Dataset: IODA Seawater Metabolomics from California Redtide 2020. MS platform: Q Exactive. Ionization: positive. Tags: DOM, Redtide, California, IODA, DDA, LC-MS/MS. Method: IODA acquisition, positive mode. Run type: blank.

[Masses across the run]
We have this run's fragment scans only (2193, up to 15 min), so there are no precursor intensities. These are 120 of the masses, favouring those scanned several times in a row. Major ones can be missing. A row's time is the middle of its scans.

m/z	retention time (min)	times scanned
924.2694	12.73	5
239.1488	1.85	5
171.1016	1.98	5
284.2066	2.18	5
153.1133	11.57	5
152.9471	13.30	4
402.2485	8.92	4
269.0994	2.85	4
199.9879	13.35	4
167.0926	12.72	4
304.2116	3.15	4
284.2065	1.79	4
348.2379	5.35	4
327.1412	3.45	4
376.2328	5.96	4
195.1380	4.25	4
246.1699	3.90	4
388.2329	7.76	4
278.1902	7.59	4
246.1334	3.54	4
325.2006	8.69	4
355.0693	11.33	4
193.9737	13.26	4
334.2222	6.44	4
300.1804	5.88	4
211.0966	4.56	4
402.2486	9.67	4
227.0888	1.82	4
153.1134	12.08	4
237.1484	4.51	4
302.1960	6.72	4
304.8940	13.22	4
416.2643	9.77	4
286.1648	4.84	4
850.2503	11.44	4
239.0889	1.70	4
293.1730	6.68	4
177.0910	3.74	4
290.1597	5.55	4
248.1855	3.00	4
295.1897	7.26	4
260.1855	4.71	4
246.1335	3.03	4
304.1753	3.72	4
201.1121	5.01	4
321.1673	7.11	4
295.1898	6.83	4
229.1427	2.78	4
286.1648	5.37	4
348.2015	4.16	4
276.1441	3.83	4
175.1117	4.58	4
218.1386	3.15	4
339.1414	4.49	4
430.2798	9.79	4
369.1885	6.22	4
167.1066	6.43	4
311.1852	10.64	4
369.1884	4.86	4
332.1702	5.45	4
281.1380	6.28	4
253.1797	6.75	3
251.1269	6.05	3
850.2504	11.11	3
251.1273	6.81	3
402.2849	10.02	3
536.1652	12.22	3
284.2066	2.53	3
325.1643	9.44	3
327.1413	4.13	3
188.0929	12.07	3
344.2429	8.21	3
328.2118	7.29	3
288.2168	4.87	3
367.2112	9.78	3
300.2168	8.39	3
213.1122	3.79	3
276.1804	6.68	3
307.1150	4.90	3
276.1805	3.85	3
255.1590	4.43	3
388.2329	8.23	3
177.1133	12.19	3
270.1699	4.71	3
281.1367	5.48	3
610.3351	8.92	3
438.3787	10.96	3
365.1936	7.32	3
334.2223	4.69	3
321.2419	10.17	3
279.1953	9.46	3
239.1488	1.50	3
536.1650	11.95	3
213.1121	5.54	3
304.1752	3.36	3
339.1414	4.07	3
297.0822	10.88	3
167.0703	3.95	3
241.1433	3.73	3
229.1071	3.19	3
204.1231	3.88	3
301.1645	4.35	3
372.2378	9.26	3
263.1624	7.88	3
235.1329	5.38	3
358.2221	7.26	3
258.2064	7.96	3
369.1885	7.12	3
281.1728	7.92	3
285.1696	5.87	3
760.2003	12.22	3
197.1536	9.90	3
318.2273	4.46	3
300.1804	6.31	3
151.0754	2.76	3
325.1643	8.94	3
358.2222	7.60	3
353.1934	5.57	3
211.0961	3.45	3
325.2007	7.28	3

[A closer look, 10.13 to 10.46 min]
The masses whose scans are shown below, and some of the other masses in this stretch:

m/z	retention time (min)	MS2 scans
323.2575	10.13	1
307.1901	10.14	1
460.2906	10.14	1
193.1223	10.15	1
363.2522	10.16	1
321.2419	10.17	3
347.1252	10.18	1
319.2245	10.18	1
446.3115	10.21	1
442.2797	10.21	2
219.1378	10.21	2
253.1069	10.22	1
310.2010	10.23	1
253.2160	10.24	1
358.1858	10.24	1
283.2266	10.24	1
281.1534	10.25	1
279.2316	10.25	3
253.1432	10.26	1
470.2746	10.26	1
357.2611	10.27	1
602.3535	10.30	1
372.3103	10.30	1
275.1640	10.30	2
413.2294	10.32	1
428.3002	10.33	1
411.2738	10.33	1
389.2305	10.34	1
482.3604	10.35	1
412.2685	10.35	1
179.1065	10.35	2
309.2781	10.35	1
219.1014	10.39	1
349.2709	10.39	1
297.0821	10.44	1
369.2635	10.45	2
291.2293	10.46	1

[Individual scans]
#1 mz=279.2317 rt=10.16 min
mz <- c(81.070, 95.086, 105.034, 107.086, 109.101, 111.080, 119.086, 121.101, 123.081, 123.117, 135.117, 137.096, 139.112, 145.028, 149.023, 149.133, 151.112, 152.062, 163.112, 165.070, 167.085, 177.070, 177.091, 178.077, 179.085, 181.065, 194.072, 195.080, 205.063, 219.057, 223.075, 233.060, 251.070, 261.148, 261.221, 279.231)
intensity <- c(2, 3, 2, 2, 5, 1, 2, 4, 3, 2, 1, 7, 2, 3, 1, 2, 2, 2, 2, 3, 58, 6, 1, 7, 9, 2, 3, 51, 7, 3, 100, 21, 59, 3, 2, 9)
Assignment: The ion is C18H31O2+. A better scan would help confirm this. Much of the strong signal is not assigned to this ion.

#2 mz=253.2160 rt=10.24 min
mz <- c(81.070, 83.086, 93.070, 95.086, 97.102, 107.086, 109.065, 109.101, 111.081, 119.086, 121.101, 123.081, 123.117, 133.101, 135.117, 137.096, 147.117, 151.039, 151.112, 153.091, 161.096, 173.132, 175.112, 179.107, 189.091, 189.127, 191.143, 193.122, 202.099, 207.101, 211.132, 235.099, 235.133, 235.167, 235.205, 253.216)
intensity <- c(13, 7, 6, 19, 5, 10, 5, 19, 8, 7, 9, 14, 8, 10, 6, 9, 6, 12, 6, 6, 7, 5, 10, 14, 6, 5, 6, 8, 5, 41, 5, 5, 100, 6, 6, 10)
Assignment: The ion is C16H29O2+. Much of the strong signal is not assigned to this ion.

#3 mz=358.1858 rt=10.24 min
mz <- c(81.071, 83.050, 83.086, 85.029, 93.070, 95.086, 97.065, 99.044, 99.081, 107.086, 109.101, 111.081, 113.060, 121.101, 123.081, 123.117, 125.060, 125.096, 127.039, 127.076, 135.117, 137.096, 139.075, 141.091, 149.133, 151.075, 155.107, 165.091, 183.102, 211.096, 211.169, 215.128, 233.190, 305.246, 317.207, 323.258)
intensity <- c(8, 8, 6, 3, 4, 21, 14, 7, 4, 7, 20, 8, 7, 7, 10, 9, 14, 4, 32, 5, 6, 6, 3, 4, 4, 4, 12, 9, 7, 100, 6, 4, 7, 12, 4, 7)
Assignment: C17H28NO7+; most likely C17H24O7 as [M+NH4]+. No structure assigned. Confidence 0.84.
Peaks: m/z 233.190 C16H25O+; m/z 211.169 C13H23O2+; m/z 211.096 C11H15O4+; m/z 183.102 C10H15O3+; m/z 165.091 C10H13O2+; m/z 155.107 C9H15O2+; m/z 149.133 C11H17+; m/z 141.091 C8H13O2+; m/z 135.117 C10H15+; m/z 127.076 C7H11O2+; m/z 127.039 C6H7O3+; m/z 125.096 C8H13O+; m/z 125.060 C7H9O2+; m/z 123.117 C9H15+; m/z 113.060 C6H9O2+; m/z 111.081 C7H11O+; m/z 109.101 C8H13+; m/z 107.086 C8H11+; m/z 99.044 C5H7O2+; m/z 97.065 C6H9O+; m/z 95.086 C7H11+; m/z 83.086 C6H11+; m/z 83.050 C5H7O+; m/z 81.071 C6H9+

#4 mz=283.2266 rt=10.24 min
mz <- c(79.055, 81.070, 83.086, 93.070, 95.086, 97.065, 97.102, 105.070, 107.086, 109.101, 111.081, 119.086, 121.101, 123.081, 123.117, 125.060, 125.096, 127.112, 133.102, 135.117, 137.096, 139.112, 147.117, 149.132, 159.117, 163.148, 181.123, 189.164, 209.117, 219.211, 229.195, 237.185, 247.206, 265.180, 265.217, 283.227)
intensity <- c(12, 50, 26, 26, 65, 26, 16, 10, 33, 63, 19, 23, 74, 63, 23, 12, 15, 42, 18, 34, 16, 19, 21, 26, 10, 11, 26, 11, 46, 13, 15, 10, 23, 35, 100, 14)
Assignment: The ion is C17H31O3+. Confidence 0.99.
Peaks: m/z 283.227 C17H31O3+ precursor; m/z 265.217 C17H29O2+; m/z 247.206 C17H27O+; m/z 237.185 C15H25O2+; m/z 229.195 C17H25+; m/z 219.211 C16H27+; m/z 189.164 C14H21+; m/z 181.123 C11H17O2+; m/z 163.148 C12H19+; m/z 149.132 C11H17+; m/z 147.117 C11H15+; m/z 139.112 C9H15O+; m/z 135.117 C10H15+; m/z 133.102 C10H13+; m/z 127.112 C8H15O+; m/z 125.096 C8H13O+; m/z 125.060 C7H9O2+; m/z 123.117 C9H15+; m/z 119.086 C9H11+; m/z 111.081 C7H11O+; m/z 109.101 C8H13+; m/z 107.086 C8H11+; m/z 105.070 C8H9+; m/z 97.102 C7H13+; m/z 97.065 C6H9O+; m/z 95.086 C7H11+; m/z 93.070 C7H9+; m/z 83.086 C6H11+; m/z 81.070 C6H9+; m/z 79.055 C6H7+

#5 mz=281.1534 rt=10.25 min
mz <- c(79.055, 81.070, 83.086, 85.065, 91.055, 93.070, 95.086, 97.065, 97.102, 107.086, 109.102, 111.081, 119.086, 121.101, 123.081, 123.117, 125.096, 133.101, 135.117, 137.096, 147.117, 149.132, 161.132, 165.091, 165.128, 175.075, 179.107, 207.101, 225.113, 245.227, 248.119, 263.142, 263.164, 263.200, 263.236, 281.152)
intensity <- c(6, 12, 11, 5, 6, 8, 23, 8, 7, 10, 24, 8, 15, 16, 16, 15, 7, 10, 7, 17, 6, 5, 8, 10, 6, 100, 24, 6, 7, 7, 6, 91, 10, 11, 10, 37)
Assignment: The ion is C19H21O2+. Confidence 0.99.
Peaks: m/z 281.152 C19H21O2+ precursor; m/z 263.142 C19H19O+; m/z 179.107 C11H15O2+; m/z 175.075 C11H11O2+; m/z 165.128 C11H17O+; m/z 165.091 C10H13O2+; m/z 161.132 C12H17+; m/z 149.132 C11H17+; m/z 147.117 C11H15+; m/z 135.117 C10H15+; m/z 133.101 C10H13+; m/z 125.096 C8H13O+; m/z 123.117 C9H15+; m/z 119.086 C9H11+; m/z 111.081 C7H11O+; m/z 109.102 C8H13+; m/z 107.086 C8H11+; m/z 97.102 C7H13+; m/z 97.065 C6H9O+; m/z 95.086 C7H11+; m/z 93.070 C7H9+; m/z 91.055 C7H7+; m/z 85.065 C5H9O+; m/z 83.086 C6H11+; m/z 81.070 C6H9+; m/z 79.055 C6H7+

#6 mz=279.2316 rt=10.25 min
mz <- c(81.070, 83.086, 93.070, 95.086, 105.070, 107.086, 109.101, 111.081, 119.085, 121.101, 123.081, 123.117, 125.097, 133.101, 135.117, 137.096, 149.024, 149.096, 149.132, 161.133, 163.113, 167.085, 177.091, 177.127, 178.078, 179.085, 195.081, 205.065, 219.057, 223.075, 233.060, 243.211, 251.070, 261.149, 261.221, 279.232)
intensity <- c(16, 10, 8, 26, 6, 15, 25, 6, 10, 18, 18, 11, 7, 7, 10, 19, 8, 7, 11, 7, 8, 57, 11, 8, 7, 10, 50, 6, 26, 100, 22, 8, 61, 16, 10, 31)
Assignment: The ion is C18H31O2+. A better scan would help confirm this. Much of the strong signal is not assigned to this ion.

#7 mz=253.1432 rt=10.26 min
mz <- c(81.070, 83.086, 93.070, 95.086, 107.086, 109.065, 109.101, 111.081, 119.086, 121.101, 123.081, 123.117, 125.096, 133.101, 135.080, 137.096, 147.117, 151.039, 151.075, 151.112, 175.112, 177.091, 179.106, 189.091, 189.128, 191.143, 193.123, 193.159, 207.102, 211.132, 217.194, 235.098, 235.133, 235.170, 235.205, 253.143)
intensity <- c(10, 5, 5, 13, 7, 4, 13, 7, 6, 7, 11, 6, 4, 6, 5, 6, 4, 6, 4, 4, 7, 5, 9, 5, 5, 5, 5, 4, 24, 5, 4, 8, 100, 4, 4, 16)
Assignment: C14H21O4+; most likely C14H20O4 as [M+H]+. No structure assigned. Confidence 0.92.
Peaks: m/z 253.143 C14H21O4+ precursor; m/z 235.133 C14H19O3+; m/z 211.132 C12H19O3+; m/z 207.102 C12H15O3+; m/z 193.123 C12H17O2+; m/z 191.143 C13H19O+; m/z 189.128 C13H17O+; m/z 189.091 C12H13O2+; m/z 179.106 C11H15O2+; m/z 177.091 C11H13O2+; m/z 175.112 C12H15O+; m/z 151.112 C10H15O+; m/z 151.039 C8H7O3+; m/z 147.117 C11H15+; m/z 135.080 C9H11O+; m/z 133.101 C10H13+; m/z 125.096 C8H13O+; m/z 123.117 C9H15+; m/z 119.086 C9H11+; m/z 111.081 C7H11O+; m/z 109.101 C8H13+; m/z 109.065 C7H9O+; m/z 107.086 C8H11+; m/z 95.086 C7H11+; m/z 93.070 C7H9+; m/z 83.086 C6H11+; m/z 81.070 C6H9+

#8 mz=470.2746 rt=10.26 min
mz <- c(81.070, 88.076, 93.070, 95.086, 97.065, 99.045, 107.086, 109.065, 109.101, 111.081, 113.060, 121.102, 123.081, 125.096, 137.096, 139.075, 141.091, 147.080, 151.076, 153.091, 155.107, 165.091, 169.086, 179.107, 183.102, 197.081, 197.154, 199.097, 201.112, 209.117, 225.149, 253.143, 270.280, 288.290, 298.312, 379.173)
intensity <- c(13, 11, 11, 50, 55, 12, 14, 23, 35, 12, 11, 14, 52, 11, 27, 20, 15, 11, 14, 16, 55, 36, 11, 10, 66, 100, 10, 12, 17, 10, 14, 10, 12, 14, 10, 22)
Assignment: C24H40NO8+; most likely C24H36O8 as [M+NH4]+. No structure assigned. Confidence 0.87.
Peaks: m/z 270.280 C17H36NO+; m/z 253.143 C14H21O4+; m/z 225.149 C13H21O3+; m/z 209.117 C12H17O3+; m/z 201.112 C10H17O4+; m/z 199.097 C10H15O4+; m/z 197.154 C12H21O2+; m/z 197.081 C10H13O4+; m/z 183.102 C10H15O3+; m/z 179.107 C11H15O2+; m/z 169.086 C9H13O3+; m/z 165.091 C10H13O2+; m/z 155.107 C9H15O2+; m/z 153.091 C9H13O2+; m/z 151.076 C9H11O2+; m/z 147.080 C10H11O+; m/z 141.091 C8H13O2+; m/z 139.075 C8H11O2+; m/z 125.096 C8H13O+; m/z 113.060 C6H9O2+; m/z 111.081 C7H11O+; m/z 109.101 C8H13+; m/z 109.065 C7H9O+; m/z 107.086 C8H11+; m/z 99.045 C5H7O2+; m/z 97.065 C6H9O+; m/z 95.086 C7H11+; m/z 93.070 C7H9+; m/z 81.070 C6H9+

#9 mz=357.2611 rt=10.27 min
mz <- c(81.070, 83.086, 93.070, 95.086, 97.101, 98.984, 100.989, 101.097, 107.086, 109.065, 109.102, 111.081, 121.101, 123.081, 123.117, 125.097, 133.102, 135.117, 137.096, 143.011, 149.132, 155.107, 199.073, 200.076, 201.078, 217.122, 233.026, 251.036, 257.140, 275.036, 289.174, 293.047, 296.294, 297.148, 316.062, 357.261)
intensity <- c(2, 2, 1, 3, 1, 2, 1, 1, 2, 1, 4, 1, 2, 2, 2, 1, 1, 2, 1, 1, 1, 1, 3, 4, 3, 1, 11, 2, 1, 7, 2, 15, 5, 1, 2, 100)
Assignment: The ion is C18H38NaO5+. Another ion of the same compound would help confirm this.

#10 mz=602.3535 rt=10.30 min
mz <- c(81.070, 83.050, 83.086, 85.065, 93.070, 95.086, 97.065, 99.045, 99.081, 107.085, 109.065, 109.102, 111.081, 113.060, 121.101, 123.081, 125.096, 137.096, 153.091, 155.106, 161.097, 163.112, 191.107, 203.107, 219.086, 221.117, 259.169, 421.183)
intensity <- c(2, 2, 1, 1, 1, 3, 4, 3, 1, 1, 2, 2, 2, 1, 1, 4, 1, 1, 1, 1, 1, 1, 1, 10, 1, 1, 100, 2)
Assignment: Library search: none. Formula candidates: C30H52NO11+ 0.35.

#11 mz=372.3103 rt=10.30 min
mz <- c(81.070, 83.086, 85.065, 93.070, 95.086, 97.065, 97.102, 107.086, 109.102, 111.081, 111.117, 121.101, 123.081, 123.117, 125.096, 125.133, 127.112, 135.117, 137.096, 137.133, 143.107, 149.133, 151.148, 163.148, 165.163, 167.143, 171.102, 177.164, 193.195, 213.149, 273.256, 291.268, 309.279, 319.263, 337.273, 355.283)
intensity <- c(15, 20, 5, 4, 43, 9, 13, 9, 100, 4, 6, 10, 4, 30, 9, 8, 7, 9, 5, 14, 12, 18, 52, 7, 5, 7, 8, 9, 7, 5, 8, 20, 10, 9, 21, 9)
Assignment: C21H42NO4+; most likely C21H38O4 as [M+NH4]+. No structure assigned. Confidence 0.98.
Peaks: m/z 337.273 C21H37O3+; m/z 319.263 C21H35O2+; m/z 309.279 C20H37O2+; m/z 291.268 C20H35O+; m/z 213.149 C12H21O3+; m/z 193.195 C14H25+; m/z 177.164 C13H21+; m/z 171.102 C9H15O3+; m/z 167.143 C11H19O+; m/z 165.163 C12H21+; m/z 163.148 C12H19+; m/z 151.148 C11H19+; m/z 149.133 C11H17+; m/z 143.107 C8H15O2+; m/z 137.133 C10H17+; m/z 135.117 C10H15+; m/z 127.112 C8H15O+; m/z 125.133 C9H17+; m/z 125.096 C8H13O+; m/z 123.117 C9H15+; m/z 111.117 C8H15+; m/z 111.081 C7H11O+; m/z 109.102 C8H13+; m/z 107.086 C8H11+; m/z 97.102 C7H13+; m/z 97.065 C6H9O+; m/z 95.086 C7H11+; m/z 93.070 C7H9+; m/z 85.065 C5H9O+; m/z 83.086 C6H11+; m/z 81.070 C6H9+

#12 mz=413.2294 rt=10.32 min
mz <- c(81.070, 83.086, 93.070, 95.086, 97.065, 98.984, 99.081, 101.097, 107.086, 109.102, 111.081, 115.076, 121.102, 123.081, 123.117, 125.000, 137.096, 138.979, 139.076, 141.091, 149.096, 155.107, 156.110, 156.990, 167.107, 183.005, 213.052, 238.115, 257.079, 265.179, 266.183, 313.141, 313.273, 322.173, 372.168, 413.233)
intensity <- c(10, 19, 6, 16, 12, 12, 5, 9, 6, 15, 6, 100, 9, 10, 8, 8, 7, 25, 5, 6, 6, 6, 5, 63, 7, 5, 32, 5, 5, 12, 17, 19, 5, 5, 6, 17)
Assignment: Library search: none. Formula candidates: C18H38O8P+ 0.18. Fragments with one fitting formula: 123.117 C9H15+, 111.081 C7H11O+, 109.102 C8H13+, 107.086 C8H11+, 101.097 C6H13O+, 99.081 C6H11O+, 97.065 C6H9O+, 95.086 C7H11+, 93.070 C7H9+, 83.086 C6H11+, 81.070 C6H9+.

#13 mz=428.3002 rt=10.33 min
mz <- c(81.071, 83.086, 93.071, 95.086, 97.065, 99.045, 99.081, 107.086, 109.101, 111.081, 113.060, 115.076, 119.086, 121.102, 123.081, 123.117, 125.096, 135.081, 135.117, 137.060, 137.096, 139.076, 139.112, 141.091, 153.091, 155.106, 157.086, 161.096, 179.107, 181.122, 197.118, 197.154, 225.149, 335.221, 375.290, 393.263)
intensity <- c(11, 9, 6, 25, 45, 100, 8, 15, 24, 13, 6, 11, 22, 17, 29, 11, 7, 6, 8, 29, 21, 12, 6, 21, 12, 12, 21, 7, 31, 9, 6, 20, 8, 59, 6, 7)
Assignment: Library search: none. Formula candidates: C23H42NO6+ 0.74. Assuming C23H42NO6+: assigned product ions: 393.263 C23H37O5+, 335.221 C20H31O4+, 225.149 C13H21O3+, 197.154 C12H21O2+, 197.118 C11H17O3+, 181.122 C11H17O2+, 179.107 C11H15O2+, 161.096 C11H13O+, 157.086 C8H13O3+, 155.106 C9H15O2+, 153.091 C9H13O2+, 141.091 C8H13O2+, 139.112 C9H15O+, 139.076 C8H11O2+, 137.060 C8H9O2+, 135.117 C10H15+, 135.081 C9H11O+, 125.096 C8H13O+, 123.117 C9H15+, 119.086 C9H11+, 115.076 C6H11O2+, 113.060 C6H9O2+, 111.081 C7H11O+, 109.101 C8H13+, 107.086 C8H11+, 99.081 C6H11O+, 99.045 C5H7O2+, 97.065 C6H9O+, 95.086 C7H11+, 93.071 C7H9+, 83.086 C6H11+, 81.071 C6H9+.

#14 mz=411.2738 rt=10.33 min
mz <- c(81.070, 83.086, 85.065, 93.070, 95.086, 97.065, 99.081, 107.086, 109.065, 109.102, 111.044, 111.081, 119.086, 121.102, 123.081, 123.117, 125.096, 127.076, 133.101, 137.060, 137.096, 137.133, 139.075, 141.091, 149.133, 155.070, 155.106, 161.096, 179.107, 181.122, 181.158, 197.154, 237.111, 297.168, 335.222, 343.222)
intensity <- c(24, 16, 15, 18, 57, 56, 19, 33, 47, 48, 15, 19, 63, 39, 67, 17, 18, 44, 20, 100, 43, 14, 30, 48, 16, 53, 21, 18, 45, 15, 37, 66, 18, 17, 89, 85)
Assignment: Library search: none. Formula: undetermined. Fragments with one fitting formula: 149.133 C11H17+, 137.133 C10H17+, 133.101 C10H13+, 123.117 C9H15+, 119.086 C9H11+, 109.102 C8H13+, 107.086 C8H11+, 97.065 C6H9O+, 95.086 C7H11+, 93.070 C7H9+, 83.086 C6H11+, 81.070 C6H9+.

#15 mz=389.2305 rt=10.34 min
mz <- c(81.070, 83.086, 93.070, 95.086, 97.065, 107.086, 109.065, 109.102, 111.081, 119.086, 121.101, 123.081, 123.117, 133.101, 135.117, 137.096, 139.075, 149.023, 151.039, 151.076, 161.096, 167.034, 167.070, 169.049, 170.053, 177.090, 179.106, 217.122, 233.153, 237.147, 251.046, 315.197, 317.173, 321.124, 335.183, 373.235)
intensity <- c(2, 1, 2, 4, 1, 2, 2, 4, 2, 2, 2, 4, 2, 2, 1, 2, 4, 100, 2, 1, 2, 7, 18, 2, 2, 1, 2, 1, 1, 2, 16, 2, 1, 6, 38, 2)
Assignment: C21H34NaO5+; most likely C21H34O5 as [M+Na]+. No structure assigned. A better scan would help confirm this. Confidence 0.71.
Peaks: m/z 335.183 C17H28NaO5+; m/z 167.070 C9H11O3+; m/z 167.034 C8H7O4+; m/z 149.023 C8H5O3+; m/z 139.075 C8H11O2+

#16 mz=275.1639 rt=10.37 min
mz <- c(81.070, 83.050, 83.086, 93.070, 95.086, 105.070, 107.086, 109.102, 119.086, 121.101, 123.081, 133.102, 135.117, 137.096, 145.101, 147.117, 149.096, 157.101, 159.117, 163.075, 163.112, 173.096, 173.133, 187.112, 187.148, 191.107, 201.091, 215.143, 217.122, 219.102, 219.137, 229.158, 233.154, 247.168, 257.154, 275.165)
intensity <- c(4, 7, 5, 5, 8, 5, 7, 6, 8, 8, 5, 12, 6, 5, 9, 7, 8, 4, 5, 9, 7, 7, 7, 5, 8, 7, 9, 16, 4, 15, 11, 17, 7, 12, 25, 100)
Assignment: The ion is C17H23O3+. Confidence 1.00.
Peaks: m/z 275.165 C17H23O3+ precursor; m/z 257.154 C17H21O2+; m/z 233.154 C15H21O2+; m/z 229.158 C16H21O+; m/z 219.102 C13H15O3+; m/z 217.122 C14H17O2+; m/z 215.143 C15H19O+; m/z 201.091 C13H13O2+; m/z 191.107 C12H15O2+; m/z 187.148 C14H19+; m/z 187.112 C13H15O+; m/z 173.133 C13H17+; m/z 173.096 C12H13O+; m/z 163.112 C11H15O+; m/z 163.075 C10H11O2+; m/z 159.117 C12H15+; m/z 157.101 C12H13+; m/z 149.096 C10H13O+; m/z 147.117 C11H15+; m/z 145.101 C11H13+; m/z 135.117 C10H15+; m/z 133.102 C10H13+; m/z 119.086 C9H11+; m/z 109.102 C8H13+; m/z 107.086 C8H11+; m/z 105.070 C8H9+; m/z 95.086 C7H11+; m/z 93.070 C7H9+; m/z 83.086 C6H11+; m/z 83.050 C5H7O+; m/z 81.070 C6H9+

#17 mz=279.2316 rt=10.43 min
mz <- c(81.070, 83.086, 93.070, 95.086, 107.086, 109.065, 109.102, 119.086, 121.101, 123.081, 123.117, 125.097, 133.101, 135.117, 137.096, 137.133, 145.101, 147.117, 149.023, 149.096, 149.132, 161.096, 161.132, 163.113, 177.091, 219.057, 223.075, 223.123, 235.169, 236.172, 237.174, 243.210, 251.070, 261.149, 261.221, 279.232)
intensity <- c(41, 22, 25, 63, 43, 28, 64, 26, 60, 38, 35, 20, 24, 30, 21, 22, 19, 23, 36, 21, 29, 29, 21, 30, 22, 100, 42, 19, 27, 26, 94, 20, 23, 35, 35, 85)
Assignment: The ion is C18H31O2+. Confidence 1.00.
Peaks: m/z 279.232 C18H31O2+ precursor; m/z 261.221 C18H29O+; m/z 243.210 C18H27+; m/z 235.169 C15H23O2+; m/z 161.132 C12H17+; m/z 149.132 C11H17+; m/z 149.096 C10H13O+; m/z 147.117 C11H15+; m/z 145.101 C11H13+; m/z 137.133 C10H17+; m/z 135.117 C10H15+; m/z 133.101 C10H13+; m/z 125.097 C8H13O+; m/z 123.117 C9H15+; m/z 119.086 C9H11+; m/z 109.102 C8H13+; m/z 109.065 C7H9O+; m/z 107.086 C8H11+; m/z 95.086 C7H11+; m/z 93.070 C7H9+; m/z 83.086 C6H11+; m/z 81.070 C6H9+

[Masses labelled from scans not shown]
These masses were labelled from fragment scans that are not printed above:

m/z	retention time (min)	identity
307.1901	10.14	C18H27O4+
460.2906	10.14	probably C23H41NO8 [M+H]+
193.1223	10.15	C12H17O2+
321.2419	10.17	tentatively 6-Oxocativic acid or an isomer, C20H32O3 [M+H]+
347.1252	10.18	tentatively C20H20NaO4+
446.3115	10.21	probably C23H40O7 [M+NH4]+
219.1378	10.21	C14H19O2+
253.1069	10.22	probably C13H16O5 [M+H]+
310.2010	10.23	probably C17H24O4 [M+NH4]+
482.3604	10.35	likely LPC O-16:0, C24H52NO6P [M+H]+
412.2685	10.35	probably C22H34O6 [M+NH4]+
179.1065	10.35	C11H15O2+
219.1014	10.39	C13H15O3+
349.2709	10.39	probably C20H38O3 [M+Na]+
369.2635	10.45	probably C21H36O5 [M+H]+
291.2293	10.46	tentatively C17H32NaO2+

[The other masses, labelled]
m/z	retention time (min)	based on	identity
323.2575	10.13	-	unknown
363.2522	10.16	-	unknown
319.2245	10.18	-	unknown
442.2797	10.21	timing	probably [M+H-H2O]+ of the molecule that gives 460.2906 (C23H41NO8)
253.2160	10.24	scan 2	probably C16H29O2+ (the spectrum may be mixed)
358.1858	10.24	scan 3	probably C17H24O7 [M+NH4]+
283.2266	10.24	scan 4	C17H31O3+
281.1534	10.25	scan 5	C19H21O2+
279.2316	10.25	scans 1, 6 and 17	probably C18H31O2+ (the spectrum may be mixed)
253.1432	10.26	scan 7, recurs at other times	probably C14H20O4 [M+H]+ (perhaps background, or a peak's tail)
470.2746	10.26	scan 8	probably C24H36O8 [M+NH4]+
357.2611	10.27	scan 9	probably C18H38NaO5+
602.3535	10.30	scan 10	unknown
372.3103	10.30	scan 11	probably C21H38O4 [M+NH4]+
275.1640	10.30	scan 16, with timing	probably [M+H-H2O]+ of the molecule that gives 310.2010 (C17H24O4)
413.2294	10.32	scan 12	unknown
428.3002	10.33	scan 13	unknown
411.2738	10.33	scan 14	unknown
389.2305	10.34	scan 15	probably C21H34O5 [M+Na]+
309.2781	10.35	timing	probably [M+H-H2O]+ of the molecule that gives 349.2709 (C20H38O3)
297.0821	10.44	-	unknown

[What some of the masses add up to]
- At 10.14 min, 2 masses probably come from one molecule, C23H41NO8: 460.2906 [M+H]+ and 442.2797 [M+H-H2O]+.
- At 10.23 min, 2 masses probably come from one molecule, C17H24O4: 310.2010 [M+NH4]+ and 275.1640 [M+H-H2O]+.
- At 10.39 min, 2 masses probably come from one molecule, C20H38O3: 349.2709 [M+Na]+ and 309.2781 [M+H-H2O]+.